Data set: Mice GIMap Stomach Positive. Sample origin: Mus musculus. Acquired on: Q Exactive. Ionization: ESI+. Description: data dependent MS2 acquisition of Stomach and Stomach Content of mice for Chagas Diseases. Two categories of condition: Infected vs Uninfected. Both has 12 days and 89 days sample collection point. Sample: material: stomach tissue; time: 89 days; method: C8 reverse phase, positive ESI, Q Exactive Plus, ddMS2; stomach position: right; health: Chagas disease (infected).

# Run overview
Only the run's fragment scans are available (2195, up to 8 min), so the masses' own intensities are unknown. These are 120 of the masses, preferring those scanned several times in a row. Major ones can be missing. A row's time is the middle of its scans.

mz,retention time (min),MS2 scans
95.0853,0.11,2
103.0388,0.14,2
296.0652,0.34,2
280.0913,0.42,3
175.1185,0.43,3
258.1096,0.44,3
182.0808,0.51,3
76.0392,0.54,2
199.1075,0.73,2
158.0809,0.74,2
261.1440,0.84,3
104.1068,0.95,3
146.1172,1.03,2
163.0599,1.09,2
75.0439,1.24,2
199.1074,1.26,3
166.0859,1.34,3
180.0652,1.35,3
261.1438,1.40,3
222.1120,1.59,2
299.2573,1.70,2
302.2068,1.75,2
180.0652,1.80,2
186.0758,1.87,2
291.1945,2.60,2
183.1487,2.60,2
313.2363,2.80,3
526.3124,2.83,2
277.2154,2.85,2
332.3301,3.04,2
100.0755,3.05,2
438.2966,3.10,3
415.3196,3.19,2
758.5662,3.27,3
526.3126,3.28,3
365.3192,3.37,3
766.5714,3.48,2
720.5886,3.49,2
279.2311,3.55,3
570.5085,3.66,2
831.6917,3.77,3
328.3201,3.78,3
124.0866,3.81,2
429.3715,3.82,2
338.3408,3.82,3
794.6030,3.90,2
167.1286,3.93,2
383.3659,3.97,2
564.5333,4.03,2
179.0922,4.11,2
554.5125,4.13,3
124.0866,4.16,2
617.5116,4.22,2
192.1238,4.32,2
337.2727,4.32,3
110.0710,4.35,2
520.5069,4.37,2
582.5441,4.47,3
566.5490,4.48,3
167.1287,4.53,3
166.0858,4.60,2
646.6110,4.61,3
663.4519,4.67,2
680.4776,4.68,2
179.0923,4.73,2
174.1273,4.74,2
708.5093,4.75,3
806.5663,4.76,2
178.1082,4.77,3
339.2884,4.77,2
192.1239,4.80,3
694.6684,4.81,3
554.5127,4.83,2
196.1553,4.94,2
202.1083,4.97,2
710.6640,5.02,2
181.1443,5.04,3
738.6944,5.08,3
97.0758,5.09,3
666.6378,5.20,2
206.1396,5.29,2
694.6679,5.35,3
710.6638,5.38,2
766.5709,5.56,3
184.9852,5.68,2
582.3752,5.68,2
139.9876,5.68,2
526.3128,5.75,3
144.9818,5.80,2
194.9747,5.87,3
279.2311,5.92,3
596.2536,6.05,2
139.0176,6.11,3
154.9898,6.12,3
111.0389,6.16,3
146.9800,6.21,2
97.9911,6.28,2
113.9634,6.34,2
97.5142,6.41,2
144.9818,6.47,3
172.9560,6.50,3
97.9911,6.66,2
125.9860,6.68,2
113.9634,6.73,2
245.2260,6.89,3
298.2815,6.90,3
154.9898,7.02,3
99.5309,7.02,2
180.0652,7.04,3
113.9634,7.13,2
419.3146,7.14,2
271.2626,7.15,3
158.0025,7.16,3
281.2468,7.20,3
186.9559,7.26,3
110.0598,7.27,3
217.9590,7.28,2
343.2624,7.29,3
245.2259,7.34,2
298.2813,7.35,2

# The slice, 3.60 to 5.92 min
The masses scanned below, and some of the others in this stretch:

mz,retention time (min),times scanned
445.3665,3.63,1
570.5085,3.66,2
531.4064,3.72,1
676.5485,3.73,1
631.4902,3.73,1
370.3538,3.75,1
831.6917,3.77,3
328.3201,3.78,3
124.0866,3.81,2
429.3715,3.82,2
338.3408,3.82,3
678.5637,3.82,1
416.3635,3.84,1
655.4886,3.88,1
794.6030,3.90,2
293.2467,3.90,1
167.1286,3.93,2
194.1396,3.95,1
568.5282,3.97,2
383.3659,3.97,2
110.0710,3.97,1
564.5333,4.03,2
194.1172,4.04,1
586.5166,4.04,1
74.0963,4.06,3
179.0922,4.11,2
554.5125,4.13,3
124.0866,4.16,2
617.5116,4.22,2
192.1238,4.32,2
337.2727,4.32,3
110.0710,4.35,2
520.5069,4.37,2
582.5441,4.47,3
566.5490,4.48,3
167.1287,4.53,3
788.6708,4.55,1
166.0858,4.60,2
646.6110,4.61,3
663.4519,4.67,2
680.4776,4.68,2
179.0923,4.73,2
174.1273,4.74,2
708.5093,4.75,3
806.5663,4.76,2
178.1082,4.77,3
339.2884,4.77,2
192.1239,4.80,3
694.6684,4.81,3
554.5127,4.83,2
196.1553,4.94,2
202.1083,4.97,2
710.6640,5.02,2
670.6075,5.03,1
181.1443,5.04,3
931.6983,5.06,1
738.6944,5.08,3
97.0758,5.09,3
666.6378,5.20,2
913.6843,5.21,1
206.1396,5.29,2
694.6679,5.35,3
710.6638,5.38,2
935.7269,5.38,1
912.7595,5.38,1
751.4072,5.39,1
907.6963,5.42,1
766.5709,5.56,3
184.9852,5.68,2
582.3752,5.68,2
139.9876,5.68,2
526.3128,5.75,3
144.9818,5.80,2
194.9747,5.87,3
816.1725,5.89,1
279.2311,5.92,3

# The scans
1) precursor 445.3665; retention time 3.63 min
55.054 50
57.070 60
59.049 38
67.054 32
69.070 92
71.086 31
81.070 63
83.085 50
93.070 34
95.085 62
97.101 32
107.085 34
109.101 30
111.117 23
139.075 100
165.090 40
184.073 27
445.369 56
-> Ion formula C29H49O3+; adduct and structure open. Class: Prenol lipids. This scan alone may not settle the call.
Peak assignments: 445.369 = precursor; 165.090 = C10H13O2+; 139.075 = C8H11O2+; 111.117 = C8H15+; 109.101 = C8H13+; 107.085 = C8H11+; 97.101 = C7H13+; 95.085 = C7H11+; 93.070 = C7H9+; 83.085 = C6H11+; 81.070 = C6H9+; 71.086 = C5H11+; 69.070 = C5H9+; 67.054 = C5H7+; 59.049 = C3H7O+; 57.070 = C4H9+; 55.054 = C4H7+

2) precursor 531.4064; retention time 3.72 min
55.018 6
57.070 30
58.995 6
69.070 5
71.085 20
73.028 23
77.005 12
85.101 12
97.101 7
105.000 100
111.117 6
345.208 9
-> [M+H]+ of C30H58O5S; probably CCCCCCCCCCCCOC(=O)CCSCCC(=O)OCCCCCCC(O)CCCCC or a near isomer. Class: Carboxylic acids and derivatives.
Peak assignments: 345.208 = C18H33O4S+ (C12H26O lost); 111.117 = C8H15+; 105.000 = C3H5O2S+; 97.101 = C7H13+; 85.101 = C6H13+; 77.005 = C2H5OS+; 73.028 = C3H5O2+; 71.085 = C5H11+; 69.070 = C5H9+; 58.995 = C2H3S+; 57.070 = C4H9+; 55.018 = C3H3O+

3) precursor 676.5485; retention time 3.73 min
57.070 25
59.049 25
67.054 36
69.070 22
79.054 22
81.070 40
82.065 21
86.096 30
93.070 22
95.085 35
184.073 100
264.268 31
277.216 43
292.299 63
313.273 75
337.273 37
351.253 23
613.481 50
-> By mass alone: 95.085 C7H11+, 93.070 C7H9+, 86.096 C5H12N+, 82.065 C5H8N+, 81.070 C6H9+, 79.054 C6H7+, 69.070 C5H9+, 67.054 C5H7+, 59.049 C3H7O+, 57.070 C4H9+. No formula scored well. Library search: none.

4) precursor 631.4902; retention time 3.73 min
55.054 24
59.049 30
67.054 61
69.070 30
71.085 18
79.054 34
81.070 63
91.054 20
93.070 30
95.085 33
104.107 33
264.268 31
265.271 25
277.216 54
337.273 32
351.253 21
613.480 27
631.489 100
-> Mass differences fit H2O to 613.480. By mass alone: 104.107 C5H14NO+, 95.085 C7H11+, 93.070 C7H9+, 91.054 C7H7+, 81.070 C6H9+, 79.054 C6H7+, 71.085 C5H11+, 69.070 C5H9+, 67.054 C5H7+, 59.049 C3H7O+, 55.054 C4H7+. Commonly read as 104.107 (choline), 91.054 (benzyl or tropylium), though other structures fit. No formula scored well. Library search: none.

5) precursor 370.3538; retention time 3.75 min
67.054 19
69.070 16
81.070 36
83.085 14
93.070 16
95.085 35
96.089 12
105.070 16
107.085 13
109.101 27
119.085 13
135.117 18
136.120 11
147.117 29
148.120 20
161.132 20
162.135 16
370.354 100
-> Ion formula C27H45+; adduct and structure open. The selected precursor is its M+1 isotope peak.

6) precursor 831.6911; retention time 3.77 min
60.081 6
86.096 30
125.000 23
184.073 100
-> Tentative composition C47H96N2O7P+. This ion alone may not settle the call.
Peak assignments: 184.073 = C5H15NO4P+; 125.000 = C2H6O4P+; 86.096 = C5H12N+; 60.081 = C3H10N+

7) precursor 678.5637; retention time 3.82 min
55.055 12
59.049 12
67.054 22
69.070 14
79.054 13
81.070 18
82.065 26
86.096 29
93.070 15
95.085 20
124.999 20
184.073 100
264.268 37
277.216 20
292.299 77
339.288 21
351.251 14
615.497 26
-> By mass alone: 95.085 C7H11+, 93.070 C7H9+, 86.096 C5H12N+, 82.065 C5H8N+, 81.070 C6H9+, 79.054 C6H7+, 69.070 C5H9+, 67.054 C5H7+, 59.049 C3H7O+, 55.055 C4H7+. No formula scored well. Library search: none.

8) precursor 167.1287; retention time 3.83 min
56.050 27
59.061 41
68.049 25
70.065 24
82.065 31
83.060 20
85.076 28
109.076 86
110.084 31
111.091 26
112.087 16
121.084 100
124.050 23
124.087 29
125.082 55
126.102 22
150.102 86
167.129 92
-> Ion formula C8H15N4+; adduct and structure open.
Peak assignments: 167.129 = precursor; 150.102 = C8H12N3+ (NH3 lost); 126.102 = C6H12N3+ (C2H3N lost); 125.082 = C5H9N4+ (C3H6 lost); 124.087 = C6H10N3+ (C2H5N lost); 112.087 = C5H10N3+ (C3H5N lost); 111.091 = C6H11N2+ (C2H4N2 lost); 109.076 = C6H9N2+ (C2H6N2 lost); 85.076 = C4H9N2+ (C4H6N2 lost); 83.060 = C4H7N2+ (C4H8N2 lost); 82.065 = C5H8N+ (C3H7N3 lost); 70.065 = C4H8N+ (C4H7N3 lost); 68.049 = C4H6N+ (C4H9N3 lost); 59.061 = C2H7N2+ (C6H8N2 lost); 56.050 = C3H6N+ (C5H9N3 lost)

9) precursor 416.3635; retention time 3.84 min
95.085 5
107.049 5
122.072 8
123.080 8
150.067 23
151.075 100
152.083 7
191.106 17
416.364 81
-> By mass alone: 123.080 C8H11O+, 95.085 C7H11+. No formula scored well. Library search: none.

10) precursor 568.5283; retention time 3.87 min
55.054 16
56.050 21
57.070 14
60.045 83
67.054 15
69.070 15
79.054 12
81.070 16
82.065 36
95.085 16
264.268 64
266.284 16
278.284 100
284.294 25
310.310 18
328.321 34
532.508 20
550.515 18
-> Likely the lipid Cer 35:1;O3 (C35H69NO4, [M+H]+).
Peak assignments: 532.508 = C35H66NO2+ (2 H2O lost); 328.321 = C20H42NO2+; 310.310 = C20H40NO+; 284.294 = C18H38NO+; 278.284 = C19H36N+; 266.284 = C18H36N+; 264.268 = C18H34N+; 95.085 = C7H11+; 82.065 = C5H8N+; 81.070 = C6H9+; 79.054 = C6H7+; 69.070 = C5H9+; 67.054 = C5H7+; 60.045 = C2H6NO+; 57.070 = C4H9+; 56.050 = C3H6N+; 55.054 = C4H7+

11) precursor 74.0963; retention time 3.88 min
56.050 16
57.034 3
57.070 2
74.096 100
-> Tentative composition C4H12N+.

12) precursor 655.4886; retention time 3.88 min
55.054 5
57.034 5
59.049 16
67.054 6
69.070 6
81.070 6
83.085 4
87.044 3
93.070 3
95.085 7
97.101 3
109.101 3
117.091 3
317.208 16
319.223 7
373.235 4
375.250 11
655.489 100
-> Tentative composition C39H68NaO6+.
Peak assignments: 655.489 = precursor; 375.250 = C21H36NaO4+; 319.223 = C18H32NaO3+; 317.208 = C18H30NaO3+; 117.091 = C6H13O2+; 109.101 = C8H13+; 97.101 = C7H13+; 95.085 = C7H11+; 93.070 = C7H9+; 87.044 = C4H7O2+; 83.085 = C6H11+; 81.070 = C6H9+; 69.070 = C5H9+; 67.054 = C5H7+; 59.049 = C3H7O+; 57.034 = C3H5O+; 55.054 = C4H7+

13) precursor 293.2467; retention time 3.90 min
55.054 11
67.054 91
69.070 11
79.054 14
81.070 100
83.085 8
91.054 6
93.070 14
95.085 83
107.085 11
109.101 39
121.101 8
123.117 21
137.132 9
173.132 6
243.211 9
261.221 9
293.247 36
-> A weak lead: FA 18:3 methyl ester, C19H32O2, [M+H]+.
Peak assignments: 293.247 = precursor; 261.221 = C18H29O+ (CH4O lost); 243.211 = C18H27+; 137.132 = C10H17+ (C9H16O2 lost); 123.117 = C9H15+ (C10H18O2 lost); 121.101 = C9H13+ (C10H20O2 lost); 109.101 = C8H13+ (C11H20O2 lost); 107.085 = C8H11+ (C11H22O2 lost); 95.085 = C7H11+ (C12H22O2 lost); 93.070 = C7H9+; 91.054 = C7H7+; 83.085 = C6H11+; 81.070 = C6H9+; 79.054 = C6H7+; 69.070 = C5H9+; 67.054 = C5H7+; 55.054 = C4H7+

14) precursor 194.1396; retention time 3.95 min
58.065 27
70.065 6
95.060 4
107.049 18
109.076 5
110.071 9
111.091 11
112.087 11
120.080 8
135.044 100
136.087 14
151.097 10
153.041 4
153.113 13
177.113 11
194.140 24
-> Tentative composition C9H16N5+.

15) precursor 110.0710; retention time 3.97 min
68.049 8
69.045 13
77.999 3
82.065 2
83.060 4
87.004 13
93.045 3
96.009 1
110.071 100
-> Ion formula C5H8N3+; adduct and structure open.
Peak assignments: 110.071 = precursor; 93.045 = C5H5N2+ (NH3 lost); 83.060 = C4H7N2+ (HCN lost); 69.045 = C3H5N2+ (C2H3N lost); 68.049 = C4H6N+ (CH2N2 lost)

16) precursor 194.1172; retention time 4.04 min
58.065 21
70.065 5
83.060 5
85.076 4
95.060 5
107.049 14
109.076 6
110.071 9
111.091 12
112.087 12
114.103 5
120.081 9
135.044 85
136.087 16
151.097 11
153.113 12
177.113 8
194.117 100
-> Ion C11H16NO2+, likely [M+H]+ of C11H15NO2; structure open.
Peak assignments: 194.117 = precursor; 135.044 = C8H7O2+ (C3H9N lost); 120.081 = C8H10N+ (C3H6O2 lost); 107.049 = C7H7O+ (C4H9NO lost); 70.065 = C4H8N+ (C7H8O2 lost); 58.065 = C3H8N+ (C8H8O2 lost)

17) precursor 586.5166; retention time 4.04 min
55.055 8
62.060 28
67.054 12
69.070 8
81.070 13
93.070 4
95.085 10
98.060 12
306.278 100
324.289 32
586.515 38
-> Ion C38H68NO3+, likely [M+H]+ of C38H67NO3; structure open. This scan alone may not settle the call.
Peak assignments: 586.515 = precursor; 324.289 = C20H38NO2+; 306.278 = C20H36NO+; 98.060 = C5H8NO+; 95.085 = C7H11+; 93.070 = C7H9+; 81.070 = C6H9+; 69.070 = C5H9+; 67.054 = C5H7+; 62.060 = C2H8NO+; 55.055 = C4H7+
Possible structures for C38H67NO3 [M+H]+ (probability): CCCCCC=CCC=CCCCCCCCC(=O)NCCOC(=O)CCCCCCCC=CCC=CCCCCC (in silico) (0.12); CCCCCC=CCC=CCCCCCCCC(=O)N(CCO)C(=O)CCCCCCCC=CCC=CCCCCC (0.10); not listed (0.78)

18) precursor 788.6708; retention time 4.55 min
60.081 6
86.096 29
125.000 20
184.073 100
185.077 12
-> By mass alone: 86.096 C5H12N+, 60.081 C3H10N+. No formula scored well. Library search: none.

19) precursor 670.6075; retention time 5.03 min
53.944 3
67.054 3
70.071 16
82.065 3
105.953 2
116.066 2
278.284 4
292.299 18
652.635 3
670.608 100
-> Likely the lipid Cer 42:2;O2 (C42H81NO3, [M+Na]+). This ion alone may not settle the call.
Peak assignments: 670.608 = precursor; 292.299 = C20H38N+; 278.284 = C19H36N+; 82.065 = C5H8N+; 67.054 = C5H7+

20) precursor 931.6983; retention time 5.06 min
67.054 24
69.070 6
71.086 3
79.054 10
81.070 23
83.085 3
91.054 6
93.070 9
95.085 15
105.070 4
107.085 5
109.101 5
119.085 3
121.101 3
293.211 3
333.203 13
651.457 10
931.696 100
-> Tentative composition C57H96NaO8+.
Peak assignments: 931.696 = precursor; 651.457 = C39H64NaO6+; 333.203 = C18H30NaO4+; 293.211 = C18H29O3+; 121.101 = C9H13+; 119.085 = C9H11+; 109.101 = C8H13+; 107.085 = C8H11+; 105.070 = C8H9+; 95.085 = C7H11+; 93.070 = C7H9+; 91.054 = C7H7+; 83.085 = C6H11+; 81.070 = C6H9+; 79.054 = C6H7+; 71.086 = C5H11+; 69.070 = C5H9+; 67.054 = C5H7+

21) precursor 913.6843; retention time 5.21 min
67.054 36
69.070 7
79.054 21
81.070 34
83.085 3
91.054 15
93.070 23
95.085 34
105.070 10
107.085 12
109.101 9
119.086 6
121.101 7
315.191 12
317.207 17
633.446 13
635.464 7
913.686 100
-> Tentative composition C57H94NaO7+.
Peak assignments: 913.686 = precursor; 633.446 = C39H62NaO5+; 121.101 = C9H13+; 119.086 = C9H11+; 109.101 = C8H13+; 107.085 = C8H11+; 105.070 = C8H9+; 95.085 = C7H11+; 93.070 = C7H9+; 91.054 = C7H7+; 83.085 = C6H11+; 81.070 = C6H9+; 79.054 = C6H7+; 69.070 = C5H9+; 67.054 = C5H7+

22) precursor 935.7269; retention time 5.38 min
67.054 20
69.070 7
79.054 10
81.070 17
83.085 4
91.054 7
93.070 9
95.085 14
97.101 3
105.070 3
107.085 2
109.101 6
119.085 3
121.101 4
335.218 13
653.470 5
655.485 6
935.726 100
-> Ion C57H100NaO8+, likely [M+Na]+ of C57H100O8; structure open.
Peak assignments: 935.726 = precursor; 335.218 = C18H32NaO4+; 121.101 = C9H13+; 119.085 = C9H11+; 109.101 = C8H13+; 107.085 = C8H11+; 105.070 = C8H9+; 97.101 = C7H13+; 95.085 = C7H11+; 93.070 = C7H9+; 91.054 = C7H7+; 83.085 = C6H11+; 81.070 = C6H9+; 79.054 = C6H7+; 69.070 = C5H9+; 67.054 = C5H7+

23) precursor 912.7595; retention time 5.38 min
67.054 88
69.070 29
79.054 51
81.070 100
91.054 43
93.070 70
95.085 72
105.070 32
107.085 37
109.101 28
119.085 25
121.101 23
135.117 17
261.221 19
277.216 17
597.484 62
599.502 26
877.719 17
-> Tentative composition C57H102NO7+.
Peak assignments: 599.502 = C39H67O4+; 277.216 = C18H29O2+; 261.221 = C18H29O+; 135.117 = C10H15+; 121.101 = C9H13+; 119.085 = C9H11+; 109.101 = C8H13+; 107.085 = C8H11+; 105.070 = C8H9+; 95.085 = C7H11+; 93.070 = C7H9+; 91.054 = C7H7+; 81.070 = C6H9+; 79.054 = C6H7+; 69.070 = C5H9+; 67.054 = C5H7+

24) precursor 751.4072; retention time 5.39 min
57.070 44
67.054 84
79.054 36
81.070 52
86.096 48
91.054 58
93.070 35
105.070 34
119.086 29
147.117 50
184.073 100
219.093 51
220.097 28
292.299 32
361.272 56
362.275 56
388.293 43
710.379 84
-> By mass alone: 147.117 C11H15+, 119.086 C9H11+, 105.070 C8H9+, 93.070 C7H9+, 91.054 C7H7+, 86.096 C5H12N+, 81.070 C6H9+, 79.054 C6H7+, 67.054 C5H7+, 57.070 C4H9+. Commonly read as 91.054 (benzyl or tropylium), though other structures fit. No formula scored well. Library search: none.

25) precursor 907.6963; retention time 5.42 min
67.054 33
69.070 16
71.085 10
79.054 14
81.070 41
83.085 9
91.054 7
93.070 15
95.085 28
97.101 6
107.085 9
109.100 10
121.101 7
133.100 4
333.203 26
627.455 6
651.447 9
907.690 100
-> By mass alone: 133.100 C10H13+, 121.101 C9H13+, 109.100 C8H13+, 107.085 C8H11+, 97.101 C7H13+, 95.085 C7H11+, 93.070 C7H9+, 91.054 C7H7+, 83.085 C6H11+, 81.070 C6H9+, 79.054 C6H7+, 71.085 C5H11+, 69.070 C5H9+, 67.054 C5H7+. Commonly read as 91.054 (benzyl or tropylium), though other structures fit. No formula scored well. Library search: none.

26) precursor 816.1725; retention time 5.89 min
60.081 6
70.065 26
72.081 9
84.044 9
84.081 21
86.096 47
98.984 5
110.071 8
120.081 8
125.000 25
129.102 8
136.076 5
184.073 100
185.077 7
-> By mass alone: 136.076 C8H10NO+, 129.102 C6H13N2O+, 120.081 C8H10N+, 110.071 C5H8N3+, 86.096 C5H12N+, 84.081 C5H10N+, 84.044 C4H6NO+, 72.081 C4H10N+, 70.065 C4H8N+, 60.081 C3H10N+. Commonly read as 84.081 (lysine or pipecolate immonium), 70.065 (proline immonium), though other structures fit. No formula scored well. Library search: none.

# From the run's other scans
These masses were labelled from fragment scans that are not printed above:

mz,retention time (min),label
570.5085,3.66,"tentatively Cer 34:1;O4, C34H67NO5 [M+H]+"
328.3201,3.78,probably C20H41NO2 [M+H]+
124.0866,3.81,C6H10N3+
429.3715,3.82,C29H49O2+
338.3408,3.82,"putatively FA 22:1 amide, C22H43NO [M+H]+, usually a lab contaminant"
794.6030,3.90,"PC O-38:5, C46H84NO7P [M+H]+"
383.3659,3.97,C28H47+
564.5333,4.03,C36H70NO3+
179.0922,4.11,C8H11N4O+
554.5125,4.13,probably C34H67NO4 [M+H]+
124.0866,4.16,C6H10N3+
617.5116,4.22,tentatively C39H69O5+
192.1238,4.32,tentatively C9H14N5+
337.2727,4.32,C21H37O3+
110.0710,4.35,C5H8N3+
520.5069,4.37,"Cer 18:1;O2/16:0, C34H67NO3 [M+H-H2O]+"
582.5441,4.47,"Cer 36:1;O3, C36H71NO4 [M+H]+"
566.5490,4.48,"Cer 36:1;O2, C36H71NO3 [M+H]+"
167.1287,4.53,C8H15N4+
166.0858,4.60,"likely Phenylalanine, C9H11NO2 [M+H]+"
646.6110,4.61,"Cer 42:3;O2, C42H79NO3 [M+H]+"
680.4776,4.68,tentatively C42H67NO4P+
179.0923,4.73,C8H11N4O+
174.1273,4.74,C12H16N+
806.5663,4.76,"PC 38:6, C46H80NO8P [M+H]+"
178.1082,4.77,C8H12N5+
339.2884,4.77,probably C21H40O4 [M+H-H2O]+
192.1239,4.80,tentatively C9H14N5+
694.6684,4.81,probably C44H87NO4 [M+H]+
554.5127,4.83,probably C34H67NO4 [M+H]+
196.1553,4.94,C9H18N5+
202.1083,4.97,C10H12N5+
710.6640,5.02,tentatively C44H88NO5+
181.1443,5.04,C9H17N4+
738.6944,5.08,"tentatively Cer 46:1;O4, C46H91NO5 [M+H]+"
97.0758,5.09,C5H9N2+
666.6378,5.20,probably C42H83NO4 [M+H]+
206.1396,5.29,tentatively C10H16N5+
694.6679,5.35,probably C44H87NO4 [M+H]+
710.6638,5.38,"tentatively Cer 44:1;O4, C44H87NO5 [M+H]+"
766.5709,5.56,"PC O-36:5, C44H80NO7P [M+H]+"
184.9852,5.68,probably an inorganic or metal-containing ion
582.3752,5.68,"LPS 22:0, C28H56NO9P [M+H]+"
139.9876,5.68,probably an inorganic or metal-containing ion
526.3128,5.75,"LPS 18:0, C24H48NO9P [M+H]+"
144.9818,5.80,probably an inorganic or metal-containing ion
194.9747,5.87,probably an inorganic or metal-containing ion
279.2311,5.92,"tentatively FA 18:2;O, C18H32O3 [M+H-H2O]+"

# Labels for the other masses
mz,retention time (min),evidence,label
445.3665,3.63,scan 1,probably C29H49O3+
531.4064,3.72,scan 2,"likely CCCCCCCCCCCCOC(=O)CCSCCC(=O)OCCCCCCC(O)CCCCC or an isomer, C30H58O5S [M+H]+, usually a lab contaminant"
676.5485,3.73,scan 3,unassigned
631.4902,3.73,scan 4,unassigned
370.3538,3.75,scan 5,perhaps an isotope peak of C27H45+
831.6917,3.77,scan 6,tentatively C47H96N2O7P+
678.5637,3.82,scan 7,unassigned
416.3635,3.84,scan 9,unassigned
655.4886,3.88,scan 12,tentatively C39H68NaO6+
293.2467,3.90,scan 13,"tentatively FA 18:3 methyl ester, C19H32O2 [M+H]+"
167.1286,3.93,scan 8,C8H15N4+
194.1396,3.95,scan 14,tentatively C9H16N5+
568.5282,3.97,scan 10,"likely Cer 35:1;O3, C35H69NO4 [M+H]+"
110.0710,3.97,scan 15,C5H8N3+
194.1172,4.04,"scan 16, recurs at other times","probably C11H15NO2 [M+H]+ (perhaps background, or a peak's tail)"
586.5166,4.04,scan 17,probably C38H67NO3 [M+H]+
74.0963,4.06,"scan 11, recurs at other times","tentatively C4H12N+ (perhaps background, or a peak's tail)"
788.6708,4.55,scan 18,unassigned
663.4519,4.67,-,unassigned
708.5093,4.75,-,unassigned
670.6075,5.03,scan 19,"likely Cer 42:2;O2, C42H81NO3 [M+Na]+"
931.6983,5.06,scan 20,tentatively C57H96NaO8+
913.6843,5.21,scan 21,tentatively C57H94NaO7+
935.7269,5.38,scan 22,probably C57H100O8 [M+Na]+
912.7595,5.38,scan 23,tentatively C57H102NO7+
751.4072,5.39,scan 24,unassigned
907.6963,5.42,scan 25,unassigned
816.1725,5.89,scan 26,unassigned